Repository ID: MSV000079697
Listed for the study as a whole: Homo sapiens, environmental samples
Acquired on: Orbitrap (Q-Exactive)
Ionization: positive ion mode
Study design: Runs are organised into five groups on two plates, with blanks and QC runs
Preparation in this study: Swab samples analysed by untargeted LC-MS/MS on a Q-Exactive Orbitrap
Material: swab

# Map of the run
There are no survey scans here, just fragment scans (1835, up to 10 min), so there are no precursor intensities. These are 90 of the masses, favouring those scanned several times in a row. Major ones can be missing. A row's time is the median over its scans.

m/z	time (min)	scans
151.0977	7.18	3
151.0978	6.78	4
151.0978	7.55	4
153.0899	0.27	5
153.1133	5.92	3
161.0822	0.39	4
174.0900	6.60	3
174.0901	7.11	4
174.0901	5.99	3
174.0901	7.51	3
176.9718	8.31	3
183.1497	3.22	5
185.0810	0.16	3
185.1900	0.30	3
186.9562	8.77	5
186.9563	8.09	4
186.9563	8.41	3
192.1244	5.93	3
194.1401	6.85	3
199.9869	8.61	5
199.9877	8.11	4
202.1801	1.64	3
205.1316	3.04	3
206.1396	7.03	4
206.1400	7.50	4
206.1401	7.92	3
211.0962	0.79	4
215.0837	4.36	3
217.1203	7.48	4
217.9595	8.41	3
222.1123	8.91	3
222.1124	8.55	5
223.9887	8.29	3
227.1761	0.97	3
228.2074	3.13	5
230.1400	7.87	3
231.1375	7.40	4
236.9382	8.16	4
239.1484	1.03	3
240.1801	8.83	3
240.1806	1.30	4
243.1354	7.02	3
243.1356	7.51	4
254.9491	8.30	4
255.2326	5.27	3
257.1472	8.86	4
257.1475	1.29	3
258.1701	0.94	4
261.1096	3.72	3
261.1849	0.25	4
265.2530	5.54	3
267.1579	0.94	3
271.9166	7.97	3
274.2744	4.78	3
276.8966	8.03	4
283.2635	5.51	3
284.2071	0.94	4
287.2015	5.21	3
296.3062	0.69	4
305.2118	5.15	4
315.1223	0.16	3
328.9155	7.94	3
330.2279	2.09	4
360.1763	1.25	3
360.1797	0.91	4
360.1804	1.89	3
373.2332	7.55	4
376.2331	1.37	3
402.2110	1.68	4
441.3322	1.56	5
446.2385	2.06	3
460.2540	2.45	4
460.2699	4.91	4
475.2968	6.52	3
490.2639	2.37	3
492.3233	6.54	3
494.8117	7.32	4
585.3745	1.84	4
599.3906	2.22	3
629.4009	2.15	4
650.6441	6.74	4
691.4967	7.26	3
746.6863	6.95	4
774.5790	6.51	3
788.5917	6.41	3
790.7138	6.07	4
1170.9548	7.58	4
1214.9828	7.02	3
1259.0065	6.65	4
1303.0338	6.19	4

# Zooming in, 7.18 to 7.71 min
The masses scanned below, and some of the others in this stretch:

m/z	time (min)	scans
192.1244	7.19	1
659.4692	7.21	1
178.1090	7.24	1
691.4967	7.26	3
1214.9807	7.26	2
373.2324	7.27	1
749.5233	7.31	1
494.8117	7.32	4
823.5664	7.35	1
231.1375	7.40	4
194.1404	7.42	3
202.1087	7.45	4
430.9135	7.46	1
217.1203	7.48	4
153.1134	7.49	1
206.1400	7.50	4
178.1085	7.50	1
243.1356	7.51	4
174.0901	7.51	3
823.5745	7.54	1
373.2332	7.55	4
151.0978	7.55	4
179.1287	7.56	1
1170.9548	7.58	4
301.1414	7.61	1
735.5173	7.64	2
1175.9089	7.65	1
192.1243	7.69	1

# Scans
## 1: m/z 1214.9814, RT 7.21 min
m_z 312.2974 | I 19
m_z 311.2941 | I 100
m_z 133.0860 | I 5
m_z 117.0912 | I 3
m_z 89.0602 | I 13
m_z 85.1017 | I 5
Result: Low-mass fragments fit 89.0602 C4H9O2+, 85.1017 C6H13+.

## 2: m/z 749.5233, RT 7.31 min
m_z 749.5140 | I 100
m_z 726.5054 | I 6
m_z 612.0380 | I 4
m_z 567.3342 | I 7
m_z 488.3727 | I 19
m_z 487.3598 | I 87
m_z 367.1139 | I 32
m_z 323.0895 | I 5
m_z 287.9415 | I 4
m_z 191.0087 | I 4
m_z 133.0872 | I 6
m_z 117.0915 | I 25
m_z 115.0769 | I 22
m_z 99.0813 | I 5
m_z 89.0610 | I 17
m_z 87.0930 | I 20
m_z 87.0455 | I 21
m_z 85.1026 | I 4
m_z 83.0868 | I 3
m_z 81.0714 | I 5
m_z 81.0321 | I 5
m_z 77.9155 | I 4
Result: Low-mass fragments fit 133.0872 C6H13O3+, 99.0813 C6H11O+, 89.0610 C4H9O2+, 87.0930 C4H11N2+. Often a marker: 89.0610 (polyethylene glycol unit); isomers are possible.

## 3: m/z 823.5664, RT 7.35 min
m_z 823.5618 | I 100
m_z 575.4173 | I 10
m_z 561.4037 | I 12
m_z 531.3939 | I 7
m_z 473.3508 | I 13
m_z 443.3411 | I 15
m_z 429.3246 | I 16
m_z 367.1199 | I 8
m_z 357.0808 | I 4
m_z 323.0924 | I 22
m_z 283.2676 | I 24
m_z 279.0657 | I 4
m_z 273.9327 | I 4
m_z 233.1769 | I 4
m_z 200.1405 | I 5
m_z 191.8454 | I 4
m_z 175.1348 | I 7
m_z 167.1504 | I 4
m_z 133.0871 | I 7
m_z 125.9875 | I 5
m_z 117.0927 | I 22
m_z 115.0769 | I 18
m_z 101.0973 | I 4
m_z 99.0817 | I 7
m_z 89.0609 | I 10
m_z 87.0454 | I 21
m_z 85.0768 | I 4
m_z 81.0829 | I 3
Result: Low-mass fragments fit 133.0871 C6H13O3+, 115.0769 C6H11O2+, 101.0973 C6H13O+, 99.0817 C6H11O+, 89.0609 C4H9O2+, 87.0454 C4H7O2+, 85.0768 C4H9N2+. Often a marker: 133.0871 (polyethylene glycol unit), 89.0609 (polyethylene glycol unit); isomers are possible.

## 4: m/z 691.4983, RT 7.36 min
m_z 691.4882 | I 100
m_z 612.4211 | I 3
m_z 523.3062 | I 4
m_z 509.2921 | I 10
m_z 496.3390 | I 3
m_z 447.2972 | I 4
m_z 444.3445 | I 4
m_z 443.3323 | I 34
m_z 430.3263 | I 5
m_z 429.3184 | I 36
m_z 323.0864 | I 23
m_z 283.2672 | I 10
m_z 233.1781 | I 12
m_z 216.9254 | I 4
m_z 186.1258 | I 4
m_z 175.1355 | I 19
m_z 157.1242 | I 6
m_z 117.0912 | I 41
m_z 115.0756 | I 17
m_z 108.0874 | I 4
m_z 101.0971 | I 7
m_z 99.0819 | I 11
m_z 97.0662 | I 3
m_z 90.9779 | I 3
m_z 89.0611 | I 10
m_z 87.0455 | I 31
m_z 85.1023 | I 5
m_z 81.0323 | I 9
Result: Low-mass fragments fit 101.0971 C6H13O+, 99.0819 C6H11O+, 97.0662 C6H9O+, 89.0611 C4H9O2+, 87.0455 C4H7O2+, 85.1023 C6H13+. Often a marker: 89.0611 (polyethylene glycol unit); isomers are possible.

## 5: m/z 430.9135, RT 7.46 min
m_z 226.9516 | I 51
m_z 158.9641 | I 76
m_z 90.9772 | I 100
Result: Likely salt cluster ion.

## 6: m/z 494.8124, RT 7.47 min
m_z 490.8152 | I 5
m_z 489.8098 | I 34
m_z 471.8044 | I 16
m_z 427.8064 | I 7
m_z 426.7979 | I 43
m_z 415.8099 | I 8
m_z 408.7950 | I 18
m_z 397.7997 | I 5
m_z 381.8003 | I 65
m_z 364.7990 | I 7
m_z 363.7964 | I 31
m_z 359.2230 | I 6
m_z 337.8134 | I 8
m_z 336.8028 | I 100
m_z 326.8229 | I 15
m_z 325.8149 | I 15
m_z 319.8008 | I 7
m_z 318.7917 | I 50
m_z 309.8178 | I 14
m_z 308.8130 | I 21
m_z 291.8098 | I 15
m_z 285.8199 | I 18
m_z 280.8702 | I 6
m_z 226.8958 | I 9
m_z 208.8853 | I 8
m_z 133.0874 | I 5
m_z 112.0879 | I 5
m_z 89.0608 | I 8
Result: Likely inorganic or metal-containing ion.

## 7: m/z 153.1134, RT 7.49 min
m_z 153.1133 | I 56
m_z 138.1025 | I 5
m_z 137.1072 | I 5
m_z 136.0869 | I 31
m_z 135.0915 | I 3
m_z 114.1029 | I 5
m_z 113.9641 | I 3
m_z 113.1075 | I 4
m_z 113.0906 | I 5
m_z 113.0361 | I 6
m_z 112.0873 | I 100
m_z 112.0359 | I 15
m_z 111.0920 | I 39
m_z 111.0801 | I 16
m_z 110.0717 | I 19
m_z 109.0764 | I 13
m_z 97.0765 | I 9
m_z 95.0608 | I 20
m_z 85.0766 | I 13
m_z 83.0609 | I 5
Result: The ion is C7H13N4+.
Assigned peaks: 153.1133: precursor | 136.0869: C7H10N3+ (loss of NH3) | 114.1029: C5H12N3+ (loss of C2HN) | 112.0873: C5H10N3+ (loss of C2H3N) | 111.0920: C6H11N2+ (loss of CH2N2) | 110.0717: C5H8N3+ (loss of C2H5N) | 109.0764: C6H9N2+ (loss of CH4N2) | 97.0765: C5H9N2+ (loss of C2H4N2) | 95.0608: C5H7N2+ (loss of C2H6N2) | 85.0766: C4H9N2+ (loss of C3H4N2) | 83.0609: C4H7N2+ (loss of C3H6N2)

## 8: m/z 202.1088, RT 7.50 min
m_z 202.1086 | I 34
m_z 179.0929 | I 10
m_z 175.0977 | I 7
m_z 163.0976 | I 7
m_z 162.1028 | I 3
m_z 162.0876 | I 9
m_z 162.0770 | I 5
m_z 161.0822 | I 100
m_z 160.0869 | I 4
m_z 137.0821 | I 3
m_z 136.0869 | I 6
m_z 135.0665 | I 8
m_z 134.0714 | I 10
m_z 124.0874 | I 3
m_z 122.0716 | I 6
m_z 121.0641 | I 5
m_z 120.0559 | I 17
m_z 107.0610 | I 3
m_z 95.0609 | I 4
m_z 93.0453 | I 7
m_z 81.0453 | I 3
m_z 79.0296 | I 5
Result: The ion is C10H12N5+.
Assigned peaks: 202.1086: precursor | 175.0977: C9H11N4+ (loss of HCN) | 163.0976: C8H11N4+ (loss of C2HN) | 162.0770: C7H8N5+ (loss of C3H4) | 161.0822: C8H9N4+ (loss of C2H3N) | 136.0869: C7H10N3+ (loss of C3H2N2) | 135.0665: C6H7N4+ (loss of C4H5N) | 134.0714: C7H8N3+ (loss of C3H4N2) | 122.0716: C6H8N3+ (loss of C4H4N2) | 120.0559: C6H6N3+ (loss of C4H6N2) | 95.0609: C5H7N2+ (loss of C5H5N3) | 93.0453: C5H5N2+ (loss of C5H7N3) | 79.0296: C4H3N2+ (loss of C6H9N3)

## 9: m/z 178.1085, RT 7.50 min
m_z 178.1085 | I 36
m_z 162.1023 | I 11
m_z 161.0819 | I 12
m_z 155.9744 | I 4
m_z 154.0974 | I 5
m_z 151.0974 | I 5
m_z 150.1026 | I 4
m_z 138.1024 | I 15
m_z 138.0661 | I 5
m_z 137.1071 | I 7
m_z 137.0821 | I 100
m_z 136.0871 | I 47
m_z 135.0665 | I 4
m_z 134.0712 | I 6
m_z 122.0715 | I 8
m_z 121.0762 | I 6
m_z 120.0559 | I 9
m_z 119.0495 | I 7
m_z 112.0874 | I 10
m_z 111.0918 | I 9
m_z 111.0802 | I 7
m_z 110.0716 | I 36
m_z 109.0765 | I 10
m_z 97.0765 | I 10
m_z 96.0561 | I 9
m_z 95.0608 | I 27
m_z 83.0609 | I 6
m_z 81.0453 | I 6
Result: The ion is C8H12N5+.
Assigned peaks: 178.1085: precursor | 161.0819: C8H9N4+ (loss of NH3) | 151.0974: C7H11N4+ (loss of HCN) | 138.1024: C7H12N3+ (loss of CN2) | 137.0821: C6H9N4+ (loss of C2H3N) | 136.0871: C7H10N3+ (loss of CH2N2) | 135.0665: C6H7N4+ (loss of C2H5N) | 134.0712: C7H8N3+ (loss of CH4N2) | 122.0715: C6H8N3+ (loss of C2H4N2) | 121.0762: C7H9N2+ (loss of CH3N3) | 120.0559: C6H6N3+ (loss of C2H6N2) | 112.0874: C5H10N3+ (loss of C3H2N2) | 111.0918: C6H11N2+ (loss of C2HN3) | 110.0716: C5H8N3+ (loss of C3H4N2) | 109.0765: C6H9N2+ (loss of C2H3N3) | 97.0765: C5H9N2+ (loss of C3H3N3) | 96.0561: C4H6N3+ (loss of C4H6N2) | 95.0608: C5H7N2+ (loss of C3H5N3) | 83.0609: C4H7N2+ (loss of C4H5N3) | 81.0453: C4H5N2+ (loss of C4H7N3)

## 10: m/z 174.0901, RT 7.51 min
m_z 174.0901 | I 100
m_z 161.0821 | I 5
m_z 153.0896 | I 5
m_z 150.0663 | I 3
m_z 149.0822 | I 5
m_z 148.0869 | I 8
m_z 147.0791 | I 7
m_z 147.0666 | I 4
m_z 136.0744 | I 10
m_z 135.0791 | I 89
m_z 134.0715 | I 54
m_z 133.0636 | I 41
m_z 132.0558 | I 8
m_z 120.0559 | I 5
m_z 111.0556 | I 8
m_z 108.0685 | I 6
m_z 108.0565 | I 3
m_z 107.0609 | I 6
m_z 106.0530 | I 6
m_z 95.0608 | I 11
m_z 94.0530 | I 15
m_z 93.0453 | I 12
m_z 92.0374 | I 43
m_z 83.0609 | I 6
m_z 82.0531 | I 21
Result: No annotation.

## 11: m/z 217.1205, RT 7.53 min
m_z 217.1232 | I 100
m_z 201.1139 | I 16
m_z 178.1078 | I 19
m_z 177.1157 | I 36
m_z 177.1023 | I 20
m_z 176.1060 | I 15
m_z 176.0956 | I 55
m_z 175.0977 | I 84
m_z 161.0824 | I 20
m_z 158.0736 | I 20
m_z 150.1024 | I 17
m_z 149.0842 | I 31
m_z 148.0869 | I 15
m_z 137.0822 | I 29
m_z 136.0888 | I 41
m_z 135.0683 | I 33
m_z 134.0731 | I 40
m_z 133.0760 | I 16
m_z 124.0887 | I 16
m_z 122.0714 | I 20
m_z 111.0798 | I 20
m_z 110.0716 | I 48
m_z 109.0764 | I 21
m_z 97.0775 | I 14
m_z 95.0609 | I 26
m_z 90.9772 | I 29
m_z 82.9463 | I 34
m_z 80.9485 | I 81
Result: Low-mass fragments fit 150.1024 C8H12N3+, 148.0869 C8H10N3+, 109.0764 C6H9N2+, 97.0775 C5H9N2+, 95.0609 C5H7N2+.

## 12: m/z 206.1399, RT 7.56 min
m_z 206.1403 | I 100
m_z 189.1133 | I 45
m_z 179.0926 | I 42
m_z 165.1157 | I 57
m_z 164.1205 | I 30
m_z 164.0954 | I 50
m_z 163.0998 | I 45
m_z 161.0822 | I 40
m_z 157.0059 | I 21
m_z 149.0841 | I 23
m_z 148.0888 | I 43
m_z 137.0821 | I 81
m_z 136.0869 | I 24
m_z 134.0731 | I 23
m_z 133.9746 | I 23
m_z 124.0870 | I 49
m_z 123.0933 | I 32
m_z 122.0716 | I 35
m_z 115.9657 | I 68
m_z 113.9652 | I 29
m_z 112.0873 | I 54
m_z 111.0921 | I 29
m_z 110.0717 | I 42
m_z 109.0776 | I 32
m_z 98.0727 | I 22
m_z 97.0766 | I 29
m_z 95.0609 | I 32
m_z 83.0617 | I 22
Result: Ion formula probably C10H16N5+.

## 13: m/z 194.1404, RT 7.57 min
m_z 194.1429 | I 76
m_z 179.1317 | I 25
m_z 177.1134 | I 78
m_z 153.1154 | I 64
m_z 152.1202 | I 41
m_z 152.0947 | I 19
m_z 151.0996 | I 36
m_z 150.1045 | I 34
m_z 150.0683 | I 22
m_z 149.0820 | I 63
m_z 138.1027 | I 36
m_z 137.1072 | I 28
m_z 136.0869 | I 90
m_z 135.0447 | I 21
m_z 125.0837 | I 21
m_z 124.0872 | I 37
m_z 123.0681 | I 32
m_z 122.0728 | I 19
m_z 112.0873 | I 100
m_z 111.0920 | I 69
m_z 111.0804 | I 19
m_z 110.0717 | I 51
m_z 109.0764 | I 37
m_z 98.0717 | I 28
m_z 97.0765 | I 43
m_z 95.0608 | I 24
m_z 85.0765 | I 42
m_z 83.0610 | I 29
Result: Candidate ion formulas, none certain: C9H16N5+ 0.86. The first would be C9H15N5 as [M+H]+. Under C9H16N5+: peaks explained: 149.0820 C7H9N4+, 138.1027 C7H12N3+, 137.1072 C8H13N2+, 136.0869 C7H10N3+, 124.0872 C6H10N3+, 122.0728 C6H8N3+, 112.0873 C5H10N3+, 111.0920 C6H11N2+, 110.0717 C5H8N3+, 109.0764 C6H9N2+, 98.0717 C4H8N3+, 97.0765 C5H9N2+, 95.0608 C5H7N2+, 85.0765 C4H9N2+, 83.0610 C4H7N2+. Mass differences fit NH3 to 177.1134, C3H6 to 152.0947, C2H7N to 149.0820.

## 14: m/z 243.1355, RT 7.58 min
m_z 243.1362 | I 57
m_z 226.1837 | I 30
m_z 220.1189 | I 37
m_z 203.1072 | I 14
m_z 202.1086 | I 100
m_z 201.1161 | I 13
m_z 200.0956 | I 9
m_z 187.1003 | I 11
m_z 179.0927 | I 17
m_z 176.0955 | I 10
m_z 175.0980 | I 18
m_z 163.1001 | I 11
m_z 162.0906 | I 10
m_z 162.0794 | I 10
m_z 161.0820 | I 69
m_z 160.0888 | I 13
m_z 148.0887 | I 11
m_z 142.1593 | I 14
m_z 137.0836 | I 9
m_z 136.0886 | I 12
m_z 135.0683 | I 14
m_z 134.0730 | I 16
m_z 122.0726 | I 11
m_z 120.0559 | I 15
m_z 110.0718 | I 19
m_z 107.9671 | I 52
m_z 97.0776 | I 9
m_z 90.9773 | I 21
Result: The ion is C12H15N6+. This ion alone may not settle the call.

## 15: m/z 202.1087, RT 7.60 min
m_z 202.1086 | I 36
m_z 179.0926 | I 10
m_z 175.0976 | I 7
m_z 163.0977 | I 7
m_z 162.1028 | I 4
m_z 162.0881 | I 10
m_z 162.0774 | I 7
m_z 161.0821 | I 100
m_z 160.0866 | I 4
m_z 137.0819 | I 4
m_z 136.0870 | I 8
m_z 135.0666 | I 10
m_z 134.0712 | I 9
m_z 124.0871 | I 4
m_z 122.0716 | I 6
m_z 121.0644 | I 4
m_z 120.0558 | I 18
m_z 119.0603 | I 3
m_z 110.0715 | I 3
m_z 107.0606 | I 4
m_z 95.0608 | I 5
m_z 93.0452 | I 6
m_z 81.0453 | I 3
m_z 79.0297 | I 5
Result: The ion is C10H12N5+.
Assigned peaks: 202.1086: precursor | 175.0976: C9H11N4+ (loss of HCN) | 163.0977: C8H11N4+ (loss of C2HN) | 162.1028: C9H12N3+ (loss of CN2) | 162.0774: C7H8N5+ (loss of C3H4) | 161.0821: C8H9N4+ (loss of C2H3N) | 137.0819: C6H9N4+ (loss of C4H3N) | 136.0870: C7H10N3+ (loss of C3H2N2) | 135.0666: C6H7N4+ (loss of C4H5N) | 134.0712: C7H8N3+ (loss of C3H4N2) | 122.0716: C6H8N3+ (loss of C4H4N2) | 120.0558: C6H6N3+ (loss of C4H6N2) | 95.0608: C5H7N2+ (loss of C5H5N3) | 93.0452: C5H5N2+ (loss of C5H7N3) | 79.0297: C4H3N2+ (loss of C6H9N3)

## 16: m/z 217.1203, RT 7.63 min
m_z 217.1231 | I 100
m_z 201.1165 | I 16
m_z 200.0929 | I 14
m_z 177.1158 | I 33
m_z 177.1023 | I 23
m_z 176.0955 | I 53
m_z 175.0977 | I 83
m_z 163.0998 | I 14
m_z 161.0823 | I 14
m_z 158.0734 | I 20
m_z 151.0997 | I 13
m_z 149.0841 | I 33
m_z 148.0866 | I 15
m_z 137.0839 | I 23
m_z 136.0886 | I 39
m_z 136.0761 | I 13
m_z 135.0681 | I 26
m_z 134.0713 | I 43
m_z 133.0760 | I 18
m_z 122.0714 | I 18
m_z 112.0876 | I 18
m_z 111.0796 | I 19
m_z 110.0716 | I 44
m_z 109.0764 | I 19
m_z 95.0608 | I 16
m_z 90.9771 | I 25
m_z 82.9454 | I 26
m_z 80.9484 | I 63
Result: Low-mass fragments fit 109.0764 C6H9N2+, 95.0608 C5H7N2+.

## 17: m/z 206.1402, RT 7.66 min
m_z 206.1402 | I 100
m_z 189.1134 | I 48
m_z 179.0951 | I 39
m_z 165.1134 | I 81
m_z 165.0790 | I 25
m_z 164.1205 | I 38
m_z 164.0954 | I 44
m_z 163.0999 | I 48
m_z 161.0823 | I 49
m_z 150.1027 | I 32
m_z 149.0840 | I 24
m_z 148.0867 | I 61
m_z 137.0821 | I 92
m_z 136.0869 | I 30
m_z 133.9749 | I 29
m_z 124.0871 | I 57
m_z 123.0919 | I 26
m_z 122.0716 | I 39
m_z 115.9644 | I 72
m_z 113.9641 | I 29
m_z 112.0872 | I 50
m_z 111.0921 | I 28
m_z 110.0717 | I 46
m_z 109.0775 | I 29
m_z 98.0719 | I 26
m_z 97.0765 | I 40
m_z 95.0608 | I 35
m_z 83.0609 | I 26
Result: Ion formula probably C10H16N5+.
Assigned peaks: 206.1402: precursor | 189.1134: C10H13N4+ (loss of NH3) | 165.1134: C8H13N4+ (loss of C2H3N) | 161.0823: C8H9N4+ (loss of C2H7N) | 150.1027: C8H12N3+ (loss of C2H4N2) | 148.0867: C8H10N3+ (loss of C2H6N2) | 137.0821: C6H9N4+ (loss of C4H7N) | 136.0869: C7H10N3+ (loss of C3H6N2) | 124.0871: C6H10N3+ (loss of C4H6N2) | 123.0919: C7H11N2+ (loss of C3H5N3) | 122.0716: C6H8N3+ (loss of C4H8N2) | 112.0872: C5H10N3+ (loss of C5H6N2) | 111.0921: C6H11N2+ (loss of C4H5N3) | 110.0717: C5H8N3+ (loss of C5H8N2) | 109.0775: C6H9N2+ (loss of C4H7N3) | 98.0719: C4H8N3+ (loss of C6H8N2) | 97.0765: C5H9N2+ (loss of C5H7N3) | 95.0608: C5H7N2+ (loss of C5H9N3) | 83.0609: C4H7N2+ (loss of C6H9N3)

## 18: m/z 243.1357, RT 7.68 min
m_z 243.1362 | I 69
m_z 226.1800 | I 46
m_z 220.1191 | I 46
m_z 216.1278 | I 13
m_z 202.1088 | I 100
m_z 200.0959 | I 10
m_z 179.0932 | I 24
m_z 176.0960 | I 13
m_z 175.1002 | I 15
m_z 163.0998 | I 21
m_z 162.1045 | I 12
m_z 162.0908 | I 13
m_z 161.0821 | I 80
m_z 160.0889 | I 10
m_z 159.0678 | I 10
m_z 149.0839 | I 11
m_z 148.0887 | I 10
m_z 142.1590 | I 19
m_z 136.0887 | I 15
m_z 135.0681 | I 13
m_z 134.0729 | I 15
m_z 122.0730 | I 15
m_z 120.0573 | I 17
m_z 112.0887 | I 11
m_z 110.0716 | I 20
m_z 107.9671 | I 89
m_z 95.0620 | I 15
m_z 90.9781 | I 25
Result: The ion is C12H15N6+. This ion alone may not settle the call.

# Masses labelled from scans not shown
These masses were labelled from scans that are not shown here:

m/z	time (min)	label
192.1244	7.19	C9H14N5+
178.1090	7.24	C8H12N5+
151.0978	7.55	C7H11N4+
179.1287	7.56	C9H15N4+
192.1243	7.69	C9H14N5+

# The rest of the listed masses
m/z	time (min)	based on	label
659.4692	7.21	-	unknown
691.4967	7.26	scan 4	unknown
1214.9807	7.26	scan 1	unknown
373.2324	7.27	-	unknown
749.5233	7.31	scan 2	unknown
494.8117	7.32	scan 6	probably an inorganic or metal-containing ion
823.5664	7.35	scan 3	unknown
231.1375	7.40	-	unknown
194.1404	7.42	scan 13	unknown
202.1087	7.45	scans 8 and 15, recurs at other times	C10H12N5+ (perhaps background, or a peak's tail)
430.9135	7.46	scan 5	probably a salt cluster ion
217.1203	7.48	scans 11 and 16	unknown
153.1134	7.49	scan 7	C7H13N4+
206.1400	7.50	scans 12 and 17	tentatively C10H16N5+
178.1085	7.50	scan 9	C8H12N5+
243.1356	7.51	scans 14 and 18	probably C12H15N6+
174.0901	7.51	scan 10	unknown
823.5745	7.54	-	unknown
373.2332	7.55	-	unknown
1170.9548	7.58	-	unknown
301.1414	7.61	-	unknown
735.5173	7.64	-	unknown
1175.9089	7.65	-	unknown